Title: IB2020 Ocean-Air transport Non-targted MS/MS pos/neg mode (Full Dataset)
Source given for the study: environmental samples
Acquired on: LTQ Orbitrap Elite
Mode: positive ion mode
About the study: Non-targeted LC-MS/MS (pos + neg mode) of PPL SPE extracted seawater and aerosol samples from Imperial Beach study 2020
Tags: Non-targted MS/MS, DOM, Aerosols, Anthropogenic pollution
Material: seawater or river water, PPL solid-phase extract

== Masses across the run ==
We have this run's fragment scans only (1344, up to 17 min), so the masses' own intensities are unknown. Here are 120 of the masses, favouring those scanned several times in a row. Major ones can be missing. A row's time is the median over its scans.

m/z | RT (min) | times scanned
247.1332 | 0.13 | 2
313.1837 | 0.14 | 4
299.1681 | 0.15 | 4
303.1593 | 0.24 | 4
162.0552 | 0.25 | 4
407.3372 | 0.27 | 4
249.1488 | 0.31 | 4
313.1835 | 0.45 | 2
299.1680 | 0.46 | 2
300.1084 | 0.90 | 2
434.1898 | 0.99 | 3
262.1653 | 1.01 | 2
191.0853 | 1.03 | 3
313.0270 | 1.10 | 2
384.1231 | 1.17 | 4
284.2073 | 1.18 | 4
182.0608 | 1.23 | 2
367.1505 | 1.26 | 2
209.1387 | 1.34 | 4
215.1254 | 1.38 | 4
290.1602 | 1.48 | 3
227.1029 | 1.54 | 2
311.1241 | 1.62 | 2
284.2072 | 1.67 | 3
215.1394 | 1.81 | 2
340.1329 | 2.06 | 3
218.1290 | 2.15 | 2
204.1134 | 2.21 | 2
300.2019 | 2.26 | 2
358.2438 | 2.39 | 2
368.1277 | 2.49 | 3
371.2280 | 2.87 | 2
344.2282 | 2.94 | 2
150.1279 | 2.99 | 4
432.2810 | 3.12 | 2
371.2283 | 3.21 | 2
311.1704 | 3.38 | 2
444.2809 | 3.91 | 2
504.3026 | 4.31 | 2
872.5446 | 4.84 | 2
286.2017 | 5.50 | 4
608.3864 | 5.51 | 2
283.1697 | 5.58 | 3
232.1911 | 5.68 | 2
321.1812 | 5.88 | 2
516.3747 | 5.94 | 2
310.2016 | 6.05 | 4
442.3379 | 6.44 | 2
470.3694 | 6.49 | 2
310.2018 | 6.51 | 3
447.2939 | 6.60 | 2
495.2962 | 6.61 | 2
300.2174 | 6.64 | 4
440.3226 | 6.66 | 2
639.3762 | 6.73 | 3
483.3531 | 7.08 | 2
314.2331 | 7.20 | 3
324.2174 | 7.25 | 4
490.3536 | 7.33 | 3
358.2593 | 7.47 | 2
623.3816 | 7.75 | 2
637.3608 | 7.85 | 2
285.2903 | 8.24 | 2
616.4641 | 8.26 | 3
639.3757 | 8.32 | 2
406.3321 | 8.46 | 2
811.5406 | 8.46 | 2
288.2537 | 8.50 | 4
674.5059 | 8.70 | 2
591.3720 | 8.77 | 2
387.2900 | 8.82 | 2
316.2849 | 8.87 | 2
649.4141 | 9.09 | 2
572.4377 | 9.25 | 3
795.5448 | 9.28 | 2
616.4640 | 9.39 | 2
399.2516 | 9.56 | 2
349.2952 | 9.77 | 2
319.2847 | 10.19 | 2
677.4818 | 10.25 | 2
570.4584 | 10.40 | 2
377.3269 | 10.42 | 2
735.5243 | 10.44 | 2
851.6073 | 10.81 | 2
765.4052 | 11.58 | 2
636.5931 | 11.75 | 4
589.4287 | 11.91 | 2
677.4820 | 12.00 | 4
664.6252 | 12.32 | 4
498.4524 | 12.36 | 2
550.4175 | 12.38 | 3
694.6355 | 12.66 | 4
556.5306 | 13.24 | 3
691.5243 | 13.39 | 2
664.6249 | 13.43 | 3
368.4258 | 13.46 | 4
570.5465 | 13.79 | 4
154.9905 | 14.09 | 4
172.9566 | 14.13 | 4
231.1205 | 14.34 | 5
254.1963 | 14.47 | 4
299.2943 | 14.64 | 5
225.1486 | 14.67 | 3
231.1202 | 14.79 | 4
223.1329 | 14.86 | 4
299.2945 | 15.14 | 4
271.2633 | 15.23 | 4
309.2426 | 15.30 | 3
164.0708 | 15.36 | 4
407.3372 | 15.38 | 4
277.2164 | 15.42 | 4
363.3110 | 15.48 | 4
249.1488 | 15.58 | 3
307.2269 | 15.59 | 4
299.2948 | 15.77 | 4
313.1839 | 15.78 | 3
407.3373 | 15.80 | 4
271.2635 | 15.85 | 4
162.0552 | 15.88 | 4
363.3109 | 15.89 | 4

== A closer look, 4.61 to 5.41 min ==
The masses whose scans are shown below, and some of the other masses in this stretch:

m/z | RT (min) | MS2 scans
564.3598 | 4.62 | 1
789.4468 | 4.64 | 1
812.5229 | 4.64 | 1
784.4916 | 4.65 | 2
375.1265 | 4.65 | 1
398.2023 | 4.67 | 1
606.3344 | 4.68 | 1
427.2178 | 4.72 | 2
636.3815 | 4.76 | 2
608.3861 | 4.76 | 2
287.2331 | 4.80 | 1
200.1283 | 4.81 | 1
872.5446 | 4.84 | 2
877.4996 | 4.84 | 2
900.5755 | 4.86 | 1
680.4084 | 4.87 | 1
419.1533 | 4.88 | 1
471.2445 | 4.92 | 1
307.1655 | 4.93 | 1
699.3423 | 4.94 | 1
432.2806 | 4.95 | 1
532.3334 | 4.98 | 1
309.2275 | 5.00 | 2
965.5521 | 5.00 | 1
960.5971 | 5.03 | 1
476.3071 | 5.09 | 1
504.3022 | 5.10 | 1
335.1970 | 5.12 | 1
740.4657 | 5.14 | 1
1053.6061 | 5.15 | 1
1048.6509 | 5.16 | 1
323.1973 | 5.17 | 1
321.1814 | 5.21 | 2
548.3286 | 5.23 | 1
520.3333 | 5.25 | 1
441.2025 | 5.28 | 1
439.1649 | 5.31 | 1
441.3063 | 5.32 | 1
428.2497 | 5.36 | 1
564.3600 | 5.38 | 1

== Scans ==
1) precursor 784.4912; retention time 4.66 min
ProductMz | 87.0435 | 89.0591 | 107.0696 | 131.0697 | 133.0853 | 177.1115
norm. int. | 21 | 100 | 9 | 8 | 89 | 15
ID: Likely HO-PEG17-OH, OCCOCCOCCOCCOCCOCCOCCOCCOCCOCCOCCOCCOCCOCCOCCOCCOCCO (C34H70O18, [M+NH4]+). Class: Organooxygen compounds.
Structure candidates for C34H70O18 [M+NH4]+, most likely first:
  HO-PEG17-OH, OCCOCCOCCOCCOCCOCCOCCOCCOCCOCCOCCOCCOCCOCCOCCOCCOCCO: 0.87
  other: 0.13
Annotated peaks:
  m/z 87.0435 C4H7O2+
  m/z 89.0591 C4H9O2+ (piece *CCOCCO)
  m/z 107.0696 C4H11O3+ (piece *OCCOCCO)
  m/z 131.0697 C6H11O3+
  m/z 133.0853 C6H13O3+ (piece *CCOCCOCCO)
  m/z 177.1115 C8H17O4+ (piece *CCOCCOCCOCCO)

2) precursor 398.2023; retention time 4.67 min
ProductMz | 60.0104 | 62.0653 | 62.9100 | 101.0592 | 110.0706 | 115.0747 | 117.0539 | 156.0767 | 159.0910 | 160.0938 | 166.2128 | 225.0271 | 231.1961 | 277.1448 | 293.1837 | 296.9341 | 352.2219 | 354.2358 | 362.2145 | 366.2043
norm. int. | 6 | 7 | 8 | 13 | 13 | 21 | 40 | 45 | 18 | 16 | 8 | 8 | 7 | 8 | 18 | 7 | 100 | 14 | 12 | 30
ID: Low-mass fragments fit 159.0910 C10H11N2+, 117.0539 C5H9O3+, 115.0747 C6H11O2+, 110.0706 C5H8N3+, 101.0592 C5H9O2+. Commonly read as 159.0910 (tryptophan immonium), though other structures fit.

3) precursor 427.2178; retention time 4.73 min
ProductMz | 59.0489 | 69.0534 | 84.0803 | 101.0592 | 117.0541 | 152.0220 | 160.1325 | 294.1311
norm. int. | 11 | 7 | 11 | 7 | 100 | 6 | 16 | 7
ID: Low-mass fragments fit 160.1325 C8H18NO2+, 117.0541 C5H9O3+, 101.0592 C5H9O2+, 84.0803 C5H10N+, 59.0489 C3H7O+.

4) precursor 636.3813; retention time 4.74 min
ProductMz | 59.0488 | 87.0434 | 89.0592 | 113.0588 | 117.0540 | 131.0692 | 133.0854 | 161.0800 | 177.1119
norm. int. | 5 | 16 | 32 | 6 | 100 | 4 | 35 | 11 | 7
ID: Likely COC(=O)COCCOCCOCCOCCOCCOCCOCCOCCOCCOCCOCCOCCO (C27H54O15, [M+NH4]+).
Structure candidates for C27H54O15 [M+NH4]+, most likely first:
  COC(=O)COCCOCCOCCOCCOCCOCCOCCOCCOCCOCCOCCOCCO: 0.73
  O=C(O)CCOCCOCCOCCOCCOCCOCCOCCOCCOCCOCCOCCOCCO: 0.06
  other: 0.21
Annotated peaks:
  m/z 59.0488 C3H7O+
  m/z 87.0434 C4H7O2+
  m/z 89.0592 C4H9O2+ (piece *CCOCCO)
  m/z 113.0588 C6H9O2+
  m/z 117.0540 C5H9O3+
  m/z 131.0692 C6H11O3+
  m/z 133.0854 C6H13O3+ (piece *CCOCCOCCO)
  m/z 161.0800 C7H13O4+
  m/z 177.1119 C8H17O4+ (piece *CCOCCOCCOCCO)

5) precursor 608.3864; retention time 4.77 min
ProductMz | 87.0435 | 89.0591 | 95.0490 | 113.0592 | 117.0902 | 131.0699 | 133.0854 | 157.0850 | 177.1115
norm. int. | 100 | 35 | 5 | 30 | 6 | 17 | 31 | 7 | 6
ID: Likely HO-PEG13-OH, OCCOCCOCCOCCOCCOCCOCCOCCOCCOCCOCCOCCOCCO (C26H54O14, [M+NH4]+).
Structure candidates for C26H54O14 [M+NH4]+, most likely first:
  HO-PEG13-OH, OCCOCCOCCOCCOCCOCCOCCOCCOCCOCCOCCOCCOCCO: 0.79
  other: 0.21
Annotated peaks:
  m/z 87.0435 C4H7O2+
  m/z 89.0591 C4H9O2+ (piece *CCOCCO)
  m/z 95.0490 C6H7O+
  m/z 113.0592 C6H9O2+
  m/z 117.0902 C6H13O2+
  m/z 131.0699 C6H11O3+
  m/z 133.0854 C6H13O3+ (piece *CCOCCOCCO)
  m/z 157.0850 C8H13O3+
  m/z 177.1115 C8H17O4+ (piece *CCOCCOCCOCCO)

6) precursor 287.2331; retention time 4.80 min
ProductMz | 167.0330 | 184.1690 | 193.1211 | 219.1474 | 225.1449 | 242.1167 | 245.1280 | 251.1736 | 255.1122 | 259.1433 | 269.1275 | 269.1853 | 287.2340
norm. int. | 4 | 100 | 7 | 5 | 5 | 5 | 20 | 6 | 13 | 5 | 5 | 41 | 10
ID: Best ion formula, uncertain: C15H31N2O3+. This scan alone may not settle the call.
Annotated peaks:
  m/z 184.1690 C11H22NO+ (C4H9NO2 lost)
  m/z 287.2340 C15H31N2O3+ (precursor)

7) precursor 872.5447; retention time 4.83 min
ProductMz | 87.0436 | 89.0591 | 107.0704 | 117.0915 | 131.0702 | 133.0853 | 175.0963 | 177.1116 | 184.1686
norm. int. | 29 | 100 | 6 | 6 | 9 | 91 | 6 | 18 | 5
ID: Likely OCCOCCOCCOCCOCCOCCOCCOCCOCCOCCOCCOCCOCCOCCOCCOCCOCCOCCOCCO (C38H78O20, [M+NH4]+).
Structure candidates for C38H78O20 [M+NH4]+, most likely first:
  OCCOCCOCCOCCOCCOCCOCCOCCOCCOCCOCCOCCOCCOCCOCCOCCOCCOCCOCCO: 0.73
  other: 0.27
Annotated peaks:
  m/z 87.0436 C4H7O2+
  m/z 89.0591 C4H9O2+ (piece *CCOCCO)
  m/z 107.0704 C4H11O3+ (piece *OCCOCCO)
  m/z 117.0915 C6H13O2+
  m/z 131.0702 C6H11O3+
  m/z 133.0853 C6H13O3+ (piece *CCOCCOCCO)
  m/z 175.0963 C8H15O4+
  m/z 177.1116 C8H17O4+ (piece *CCOCCOCCOCCO)
  m/z 184.1686 C11H22NO+

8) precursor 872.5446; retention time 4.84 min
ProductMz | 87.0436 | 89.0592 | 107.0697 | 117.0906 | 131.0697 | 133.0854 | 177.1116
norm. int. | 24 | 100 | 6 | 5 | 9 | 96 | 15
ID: Likely OCCOCCOCCOCCOCCOCCOCCOCCOCCOCCOCCOCCOCCOCCOCCOCCOCCOCCOCCO (C38H78O20, [M+NH4]+). Class: Organooxygen compounds.
Structure candidates for C38H78O20 [M+NH4]+, most likely first:
  OCCOCCOCCOCCOCCOCCOCCOCCOCCOCCOCCOCCOCCOCCOCCOCCOCCOCCOCCO: 0.73
  other: 0.27
Annotated peaks:
  m/z 87.0436 C4H7O2+
  m/z 89.0592 C4H9O2+ (piece *CCOCCO)
  m/z 107.0697 C4H11O3+ (piece *OCCOCCO)
  m/z 117.0906 C6H13O2+
  m/z 131.0697 C6H11O3+
  m/z 133.0854 C6H13O3+ (piece *CCOCCOCCO)
  m/z 177.1116 C8H17O4+ (piece *CCOCCOCCOCCO)

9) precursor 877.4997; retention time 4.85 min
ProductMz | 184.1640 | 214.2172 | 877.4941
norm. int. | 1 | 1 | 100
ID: Elutes with scan 7, and the two masses fit one molecule, C38H78O20, as [M+NH4]+ there and [M+Na]+ here. So this ion is probably C38H78NaO20+.

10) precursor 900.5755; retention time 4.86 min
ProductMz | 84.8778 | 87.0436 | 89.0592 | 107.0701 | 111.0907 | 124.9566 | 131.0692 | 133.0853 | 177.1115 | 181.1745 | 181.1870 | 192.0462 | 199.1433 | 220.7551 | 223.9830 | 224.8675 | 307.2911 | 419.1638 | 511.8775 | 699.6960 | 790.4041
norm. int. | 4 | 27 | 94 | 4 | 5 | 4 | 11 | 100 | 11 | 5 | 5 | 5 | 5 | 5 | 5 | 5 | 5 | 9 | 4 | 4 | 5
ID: Best ion formula, uncertain: C40H86NO20+.
Annotated peaks:
  m/z 87.0436 C4H7O2+
  m/z 89.0592 C4H9O2+
  m/z 107.0701 C4H11O3+
  m/z 131.0692 C6H11O3+
  m/z 133.0853 C6H13O3+
  m/z 177.1115 C8H17O4+

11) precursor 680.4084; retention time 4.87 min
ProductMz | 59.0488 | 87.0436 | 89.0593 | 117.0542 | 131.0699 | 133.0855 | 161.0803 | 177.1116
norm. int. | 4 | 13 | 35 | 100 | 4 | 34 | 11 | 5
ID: [M+NH4]+ of C29H58O16; best candidate, uncertain: COC(=O)COCCOCCOCCOCCOCCOCCOCCOCCOCCOCCOCCOCCOCCO. Class: Carboxylic acids and derivatives.
Structure candidates for C29H58O16 [M+NH4]+, most likely first:
  COC(=O)COCCOCCOCCOCCOCCOCCOCCOCCOCCOCCOCCOCCOCCO: 0.69
  O=C(O)CCOCCOCCOCCOCCOCCOCCOCCOCCOCCOCCOCCOCCOCCO: 0.03
  other: 0.28
Annotated peaks:
  m/z 59.0488 C3H7O+
  m/z 87.0436 C4H7O2+
  m/z 89.0593 C4H9O2+
  m/z 117.0542 C5H9O3+
  m/z 131.0699 C6H11O3+
  m/z 133.0855 C6H13O3+
  m/z 161.0803 C7H13O4+
  m/z 177.1116 C8H17O4+

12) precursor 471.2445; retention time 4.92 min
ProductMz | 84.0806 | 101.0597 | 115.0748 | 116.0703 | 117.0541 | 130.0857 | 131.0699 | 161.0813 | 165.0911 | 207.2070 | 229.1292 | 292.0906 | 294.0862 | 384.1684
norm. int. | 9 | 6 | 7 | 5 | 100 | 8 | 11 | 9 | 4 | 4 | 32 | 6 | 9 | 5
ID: Ion C20H39O12+, likely [M+H]+ of C20H38O12; structure open. This scan alone may not settle the call.
Structure candidates for C20H38O12 [M+H]+, most likely first:
  O=C(O)CCOCCOCCOCCOCCOCCOCCOCCOCCC(=O)O: 0.27
  other: 0.73
Annotated peaks:
  m/z 101.0597 C5H9O2+
  m/z 115.0748 C6H11O2+
  m/z 117.0541 C5H9O3+
  m/z 131.0699 C6H11O3+
  m/z 165.0911 C10H13O2+

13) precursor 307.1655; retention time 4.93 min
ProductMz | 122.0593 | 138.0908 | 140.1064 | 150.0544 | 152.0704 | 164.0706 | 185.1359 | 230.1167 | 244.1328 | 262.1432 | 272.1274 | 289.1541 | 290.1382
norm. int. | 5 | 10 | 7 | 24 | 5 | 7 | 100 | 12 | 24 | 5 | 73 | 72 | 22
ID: Neutral losses: NH3 to 290.1382, H2O to 289.1541, H2O + NH3 to 272.1274. Low-mass fragments fit 140.1064 C8H14NO+, 138.0908 C8H12NO+, 122.0593 C7H8NO+.

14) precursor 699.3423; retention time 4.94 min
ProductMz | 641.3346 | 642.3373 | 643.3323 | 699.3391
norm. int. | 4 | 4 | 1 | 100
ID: The ion is C29H56NaO17+. Another ion of the same compound would help confirm this.

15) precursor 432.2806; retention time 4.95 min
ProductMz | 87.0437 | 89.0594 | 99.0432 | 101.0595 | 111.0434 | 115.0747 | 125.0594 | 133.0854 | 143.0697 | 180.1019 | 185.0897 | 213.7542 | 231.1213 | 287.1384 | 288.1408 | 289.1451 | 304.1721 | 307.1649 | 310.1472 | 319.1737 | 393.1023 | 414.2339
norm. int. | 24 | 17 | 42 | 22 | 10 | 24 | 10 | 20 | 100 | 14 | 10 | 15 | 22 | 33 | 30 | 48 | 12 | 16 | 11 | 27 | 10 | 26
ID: Best ion formula, uncertain: C18H42NO10+. Another ion of the same compound would help confirm this.
Annotated peaks:
  m/z 87.0437 C4H7O2+
  m/z 89.0594 C4H9O2+
  m/z 99.0432 C5H7O2+
  m/z 101.0595 C5H9O2+
  m/z 111.0434 C6H7O2+
  m/z 115.0747 C6H11O2+
  m/z 125.0594 C7H9O2+
  m/z 133.0854 C6H13O3+
  m/z 143.0697 C7H11O3+
  m/z 180.1019 C10H14NO2+
  m/z 231.1213 C11H19O5+
  m/z 319.1737 C15H27O7+

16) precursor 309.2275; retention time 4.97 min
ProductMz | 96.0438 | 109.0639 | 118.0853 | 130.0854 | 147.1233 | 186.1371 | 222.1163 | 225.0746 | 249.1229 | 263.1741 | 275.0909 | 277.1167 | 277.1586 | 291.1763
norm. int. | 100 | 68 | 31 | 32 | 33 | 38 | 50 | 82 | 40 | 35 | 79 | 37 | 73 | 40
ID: The ion is C15H33O6+. This scan alone may not settle the call.

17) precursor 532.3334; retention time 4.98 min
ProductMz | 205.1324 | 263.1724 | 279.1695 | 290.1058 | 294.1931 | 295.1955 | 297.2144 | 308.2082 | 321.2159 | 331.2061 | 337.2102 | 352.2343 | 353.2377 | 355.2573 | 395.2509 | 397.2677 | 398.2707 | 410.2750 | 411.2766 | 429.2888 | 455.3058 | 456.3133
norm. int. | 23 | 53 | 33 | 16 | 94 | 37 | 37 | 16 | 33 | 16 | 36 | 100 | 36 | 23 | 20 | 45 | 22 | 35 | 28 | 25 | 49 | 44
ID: The ion is C23H50NO12+. This scan alone may not settle the call.

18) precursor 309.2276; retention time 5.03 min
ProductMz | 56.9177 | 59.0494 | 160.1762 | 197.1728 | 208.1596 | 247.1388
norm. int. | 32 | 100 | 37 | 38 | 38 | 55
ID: [M+H]+ of C15H32O6; best candidate, uncertain: PPG (5), CC(O)COC(C)COC(C)COC(C)COC(C)CO.

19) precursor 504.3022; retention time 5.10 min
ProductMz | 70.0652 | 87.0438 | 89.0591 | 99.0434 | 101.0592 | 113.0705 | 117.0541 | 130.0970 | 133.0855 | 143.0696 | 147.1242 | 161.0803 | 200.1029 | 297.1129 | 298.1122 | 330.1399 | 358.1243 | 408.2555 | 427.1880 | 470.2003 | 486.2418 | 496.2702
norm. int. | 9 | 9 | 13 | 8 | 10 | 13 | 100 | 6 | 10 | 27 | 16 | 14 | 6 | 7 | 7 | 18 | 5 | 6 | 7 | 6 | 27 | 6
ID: Best ion formula, uncertain: C21H46NO12+.
Structure candidates for C21H42O12 [M+NH4]+, most likely first:
  O=C(O)CCOCCOCCOCCOCCOCCOCCOCCOCCOCCO: 0.09
  COC(=O)COCCOCCOCCOCCOCCOCCOCCOCCOCCO: 0.05
  other: 0.86
Annotated peaks:
  m/z 70.0652 C4H8N+
  m/z 87.0438 C4H7O2+
  m/z 89.0591 C4H9O2+
  m/z 99.0434 C5H7O2+
  m/z 101.0592 C5H9O2+
  m/z 117.0541 C5H9O3+
  m/z 133.0855 C6H13O3+
  m/z 143.0696 C7H11O3+
  m/z 161.0803 C7H13O4+

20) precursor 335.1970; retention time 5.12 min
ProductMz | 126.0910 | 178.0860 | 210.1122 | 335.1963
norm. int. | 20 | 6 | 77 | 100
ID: Ion C18H27N2O4+, likely [M+H]+ of C18H26N2O4; structure open.
Annotated peaks:
  m/z 126.0910 C7H12NO+
  m/z 178.0860 C10H12NO2+ (C8H15NO2 lost)
  m/z 210.1122 C11H16NO3+ (C7H11NO lost)
  m/z 335.1963 C18H27N2O4+ (precursor)

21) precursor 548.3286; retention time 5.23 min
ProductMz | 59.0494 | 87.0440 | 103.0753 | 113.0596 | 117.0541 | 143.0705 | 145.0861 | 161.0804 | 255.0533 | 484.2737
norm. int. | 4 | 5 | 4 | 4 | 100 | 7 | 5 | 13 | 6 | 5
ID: Ion C23H50NO13+, likely [M+NH4]+ of C23H46O13; structure open. Class: Carboxylic acids and derivatives.
Structure candidates for C23H46O13 [M+NH4]+, most likely first:
  COC(=O)COCCOCCOCCOCCOCCOCCOCCOCCOCCOCCO: 0.11
  O=C(O)CCOCCOCCOCCOCCOCCOCCOCCOCCOCCOCCO: 0.04
  other: 0.85
Annotated peaks:
  m/z 59.0494 C3H7O+
  m/z 87.0440 C4H7O2+
  m/z 103.0753 C5H11O2+
  m/z 113.0596 C6H9O2+
  m/z 117.0541 C5H9O3+
  m/z 143.0705 C7H11O3+
  m/z 145.0861 C7H13O3+
  m/z 161.0804 C7H13O4+
  m/z 484.2737 C21H42NO11+

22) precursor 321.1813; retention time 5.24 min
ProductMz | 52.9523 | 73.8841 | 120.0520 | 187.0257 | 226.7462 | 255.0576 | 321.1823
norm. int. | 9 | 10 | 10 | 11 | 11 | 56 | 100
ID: The ion is C17H25N2O4+. This scan alone may not settle the call.

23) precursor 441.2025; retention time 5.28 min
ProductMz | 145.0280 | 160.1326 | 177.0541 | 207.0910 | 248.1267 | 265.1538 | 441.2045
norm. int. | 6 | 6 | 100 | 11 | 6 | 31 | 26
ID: Ion C24H29N2O6+, likely [M+H]+ of C24H28N2O6; structure open. Class: Cinnamic acids and derivatives.
Annotated peaks:
  m/z 145.0280 C9H5O2+
  m/z 160.1326 C8H18NO2+
  m/z 177.0541 C10H9O3+
  m/z 207.0910 C14H11N2+
  m/z 248.1267 C14H18NO3+ (C10H11NO3 lost)
  m/z 265.1538 C14H21N2O3+ (C10H8O3 lost)
  m/z 441.2045 C24H29N2O6+ (precursor)

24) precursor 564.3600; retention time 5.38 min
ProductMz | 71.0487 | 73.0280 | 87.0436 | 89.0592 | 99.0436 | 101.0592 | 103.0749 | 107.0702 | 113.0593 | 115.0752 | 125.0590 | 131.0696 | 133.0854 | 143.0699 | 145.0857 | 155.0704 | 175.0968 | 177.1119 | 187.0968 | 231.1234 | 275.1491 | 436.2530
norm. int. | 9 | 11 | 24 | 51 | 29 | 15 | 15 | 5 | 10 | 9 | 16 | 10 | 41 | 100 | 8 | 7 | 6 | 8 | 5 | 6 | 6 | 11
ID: Ion C24H54NO13+, likely [M+NH4]+ of C24H50O13; structure open. Class: Organooxygen compounds.
Structure candidates for C24H50O13 [M+NH4]+, most likely first:
  dodecaethylene glycol, OCCOCCOCCOCCOCCOCCOCCOCCOCCOCCOCCOCCO: 0.20
  other: 0.80
Annotated peaks:
  m/z 71.0487 C4H7O+
  m/z 73.0280 C3H5O2+
  m/z 87.0436 C4H7O2+
  m/z 89.0592 C4H9O2+
  m/z 99.0436 C5H7O2+
  m/z 101.0592 C5H9O2+
  m/z 103.0749 C5H11O2+
  m/z 107.0702 C4H11O3+
  m/z 113.0593 C6H9O2+
  m/z 115.0752 C6H11O2+
  m/z 125.0590 C7H9O2+
  m/z 131.0696 C6H11O3+
  m/z 133.0854 C6H13O3+
  m/z 143.0699 C7H11O3+
  m/z 145.0857 C7H13O3+
  m/z 155.0704 C8H11O3+
  m/z 175.0968 C8H15O4+
  m/z 177.1119 C8H17O4+

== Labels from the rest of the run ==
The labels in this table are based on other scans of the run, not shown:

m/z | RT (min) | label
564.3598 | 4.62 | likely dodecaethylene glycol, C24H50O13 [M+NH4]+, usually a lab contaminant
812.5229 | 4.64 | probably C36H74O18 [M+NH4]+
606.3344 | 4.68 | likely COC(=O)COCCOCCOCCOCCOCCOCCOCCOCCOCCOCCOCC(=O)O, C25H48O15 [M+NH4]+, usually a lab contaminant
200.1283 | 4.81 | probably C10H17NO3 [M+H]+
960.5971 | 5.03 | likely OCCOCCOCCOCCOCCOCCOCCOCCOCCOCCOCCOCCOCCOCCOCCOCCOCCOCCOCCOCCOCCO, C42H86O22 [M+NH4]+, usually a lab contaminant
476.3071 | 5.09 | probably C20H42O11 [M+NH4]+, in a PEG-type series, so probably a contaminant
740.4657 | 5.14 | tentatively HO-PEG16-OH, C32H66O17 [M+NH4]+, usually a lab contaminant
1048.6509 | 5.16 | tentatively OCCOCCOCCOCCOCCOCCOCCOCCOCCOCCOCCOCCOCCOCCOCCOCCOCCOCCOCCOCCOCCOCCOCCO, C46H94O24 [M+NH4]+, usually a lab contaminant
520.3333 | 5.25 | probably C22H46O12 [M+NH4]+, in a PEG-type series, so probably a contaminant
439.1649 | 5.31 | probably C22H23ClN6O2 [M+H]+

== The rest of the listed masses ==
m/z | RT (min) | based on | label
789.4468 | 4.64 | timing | probably [M+Na]+ of the molecule that gives 784.4916 (likely HO-PEG17-OH), usually a lab contaminant
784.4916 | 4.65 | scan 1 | likely HO-PEG17-OH, C34H70O18 [M+NH4]+, usually a lab contaminant
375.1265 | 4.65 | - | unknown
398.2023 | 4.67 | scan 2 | unknown
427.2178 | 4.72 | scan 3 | unknown
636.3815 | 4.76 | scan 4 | likely COC(=O)COCCOCCOCCOCCOCCOCCOCCOCCOCCOCCOCCOCCO, C27H54O15 [M+NH4]+, usually a lab contaminant
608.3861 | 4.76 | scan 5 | likely HO-PEG13-OH, C26H54O14 [M+NH4]+, usually a lab contaminant
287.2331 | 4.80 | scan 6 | tentatively C15H31N2O3+
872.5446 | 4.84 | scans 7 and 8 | likely OCCOCCOCCOCCOCCOCCOCCOCCOCCOCCOCCOCCOCCOCCOCCOCCOCCOCCOCCO, C38H78O20 [M+NH4]+, usually a lab contaminant
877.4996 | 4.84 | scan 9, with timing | probably [M+Na]+ of the molecule that gives 872.5446 (C38H78O20), usually a lab contaminant
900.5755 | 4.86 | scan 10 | tentatively C40H86NO20+
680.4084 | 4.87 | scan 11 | tentatively COC(=O)COCCOCCOCCOCCOCCOCCOCCOCCOCCOCCOCCOCCOCCO, C29H58O16 [M+NH4]+, usually a lab contaminant
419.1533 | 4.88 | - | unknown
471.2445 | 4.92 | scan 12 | probably C20H38O12 [M+H]+
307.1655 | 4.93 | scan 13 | unknown
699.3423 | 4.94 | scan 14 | probably C29H56NaO17+
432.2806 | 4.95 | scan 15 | tentatively C18H42NO10+, in a PEG-type series, so probably a contaminant
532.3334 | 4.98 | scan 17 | probably C23H50NO12+, in a PEG-type series, so probably a contaminant
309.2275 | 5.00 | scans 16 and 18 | tentatively PPG (5), C15H32O6 [M+H]+, usually a lab contaminant
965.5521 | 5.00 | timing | probably [M+Na]+ of the molecule that gives 960.5971 (C42H86O22), usually a lab contaminant
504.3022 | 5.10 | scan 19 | tentatively C21H46NO12+
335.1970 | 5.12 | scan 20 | probably C18H26N2O4 [M+H]+
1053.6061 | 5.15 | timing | probably [M+Na]+ of the molecule that gives 1048.6509 (C46H94O24), usually a lab contaminant
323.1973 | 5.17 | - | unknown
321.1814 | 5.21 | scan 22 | probably C17H25N2O4+
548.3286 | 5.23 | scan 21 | probably C23H46O13 [M+NH4]+
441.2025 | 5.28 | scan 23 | probably C24H28N2O6 [M+H]+
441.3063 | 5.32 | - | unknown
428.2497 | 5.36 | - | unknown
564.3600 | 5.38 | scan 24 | probably C24H50O13 [M+NH4]+, in a PEG-type series, so probably a contaminant

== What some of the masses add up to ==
- At 4.65 min, 2 masses probably come from one molecule, likely HO-PEG17-OH (C34H70O18), usually a lab contaminant: 784.4916 [M+NH4]+ and 789.4468 [M+Na]+.
- At 4.84 min, 2 masses probably come from one molecule, likely OCCOCCOCCOCCOCCOCCOCCOCCOCCOCCOCCOCCOCCOCCOCCOCCOCCOCCOCCO (C38H78O20), usually a lab contaminant: 872.5446 [M+NH4]+ and 877.4996 [M+Na]+.
- At 5.03 min, 2 masses probably come from one molecule, likely OCCOCCOCCOCCOCCOCCOCCOCCOCCOCCOCCOCCOCCOCCOCCOCCOCCOCCOCCOCCOCCO (C42H86O22), usually a lab contaminant: 960.5971 [M+NH4]+ and 965.5521 [M+Na]+.
- At 5.16 min, 2 masses probably come from one molecule, tentatively OCCOCCOCCOCCOCCOCCOCCOCCOCCOCCOCCOCCOCCOCCOCCOCCOCCOCCOCCOCCOCCOCCOCCO (C46H94O24), usually a lab contaminant: 1048.6509 [M+NH4]+ and 1053.6061 [M+Na]+.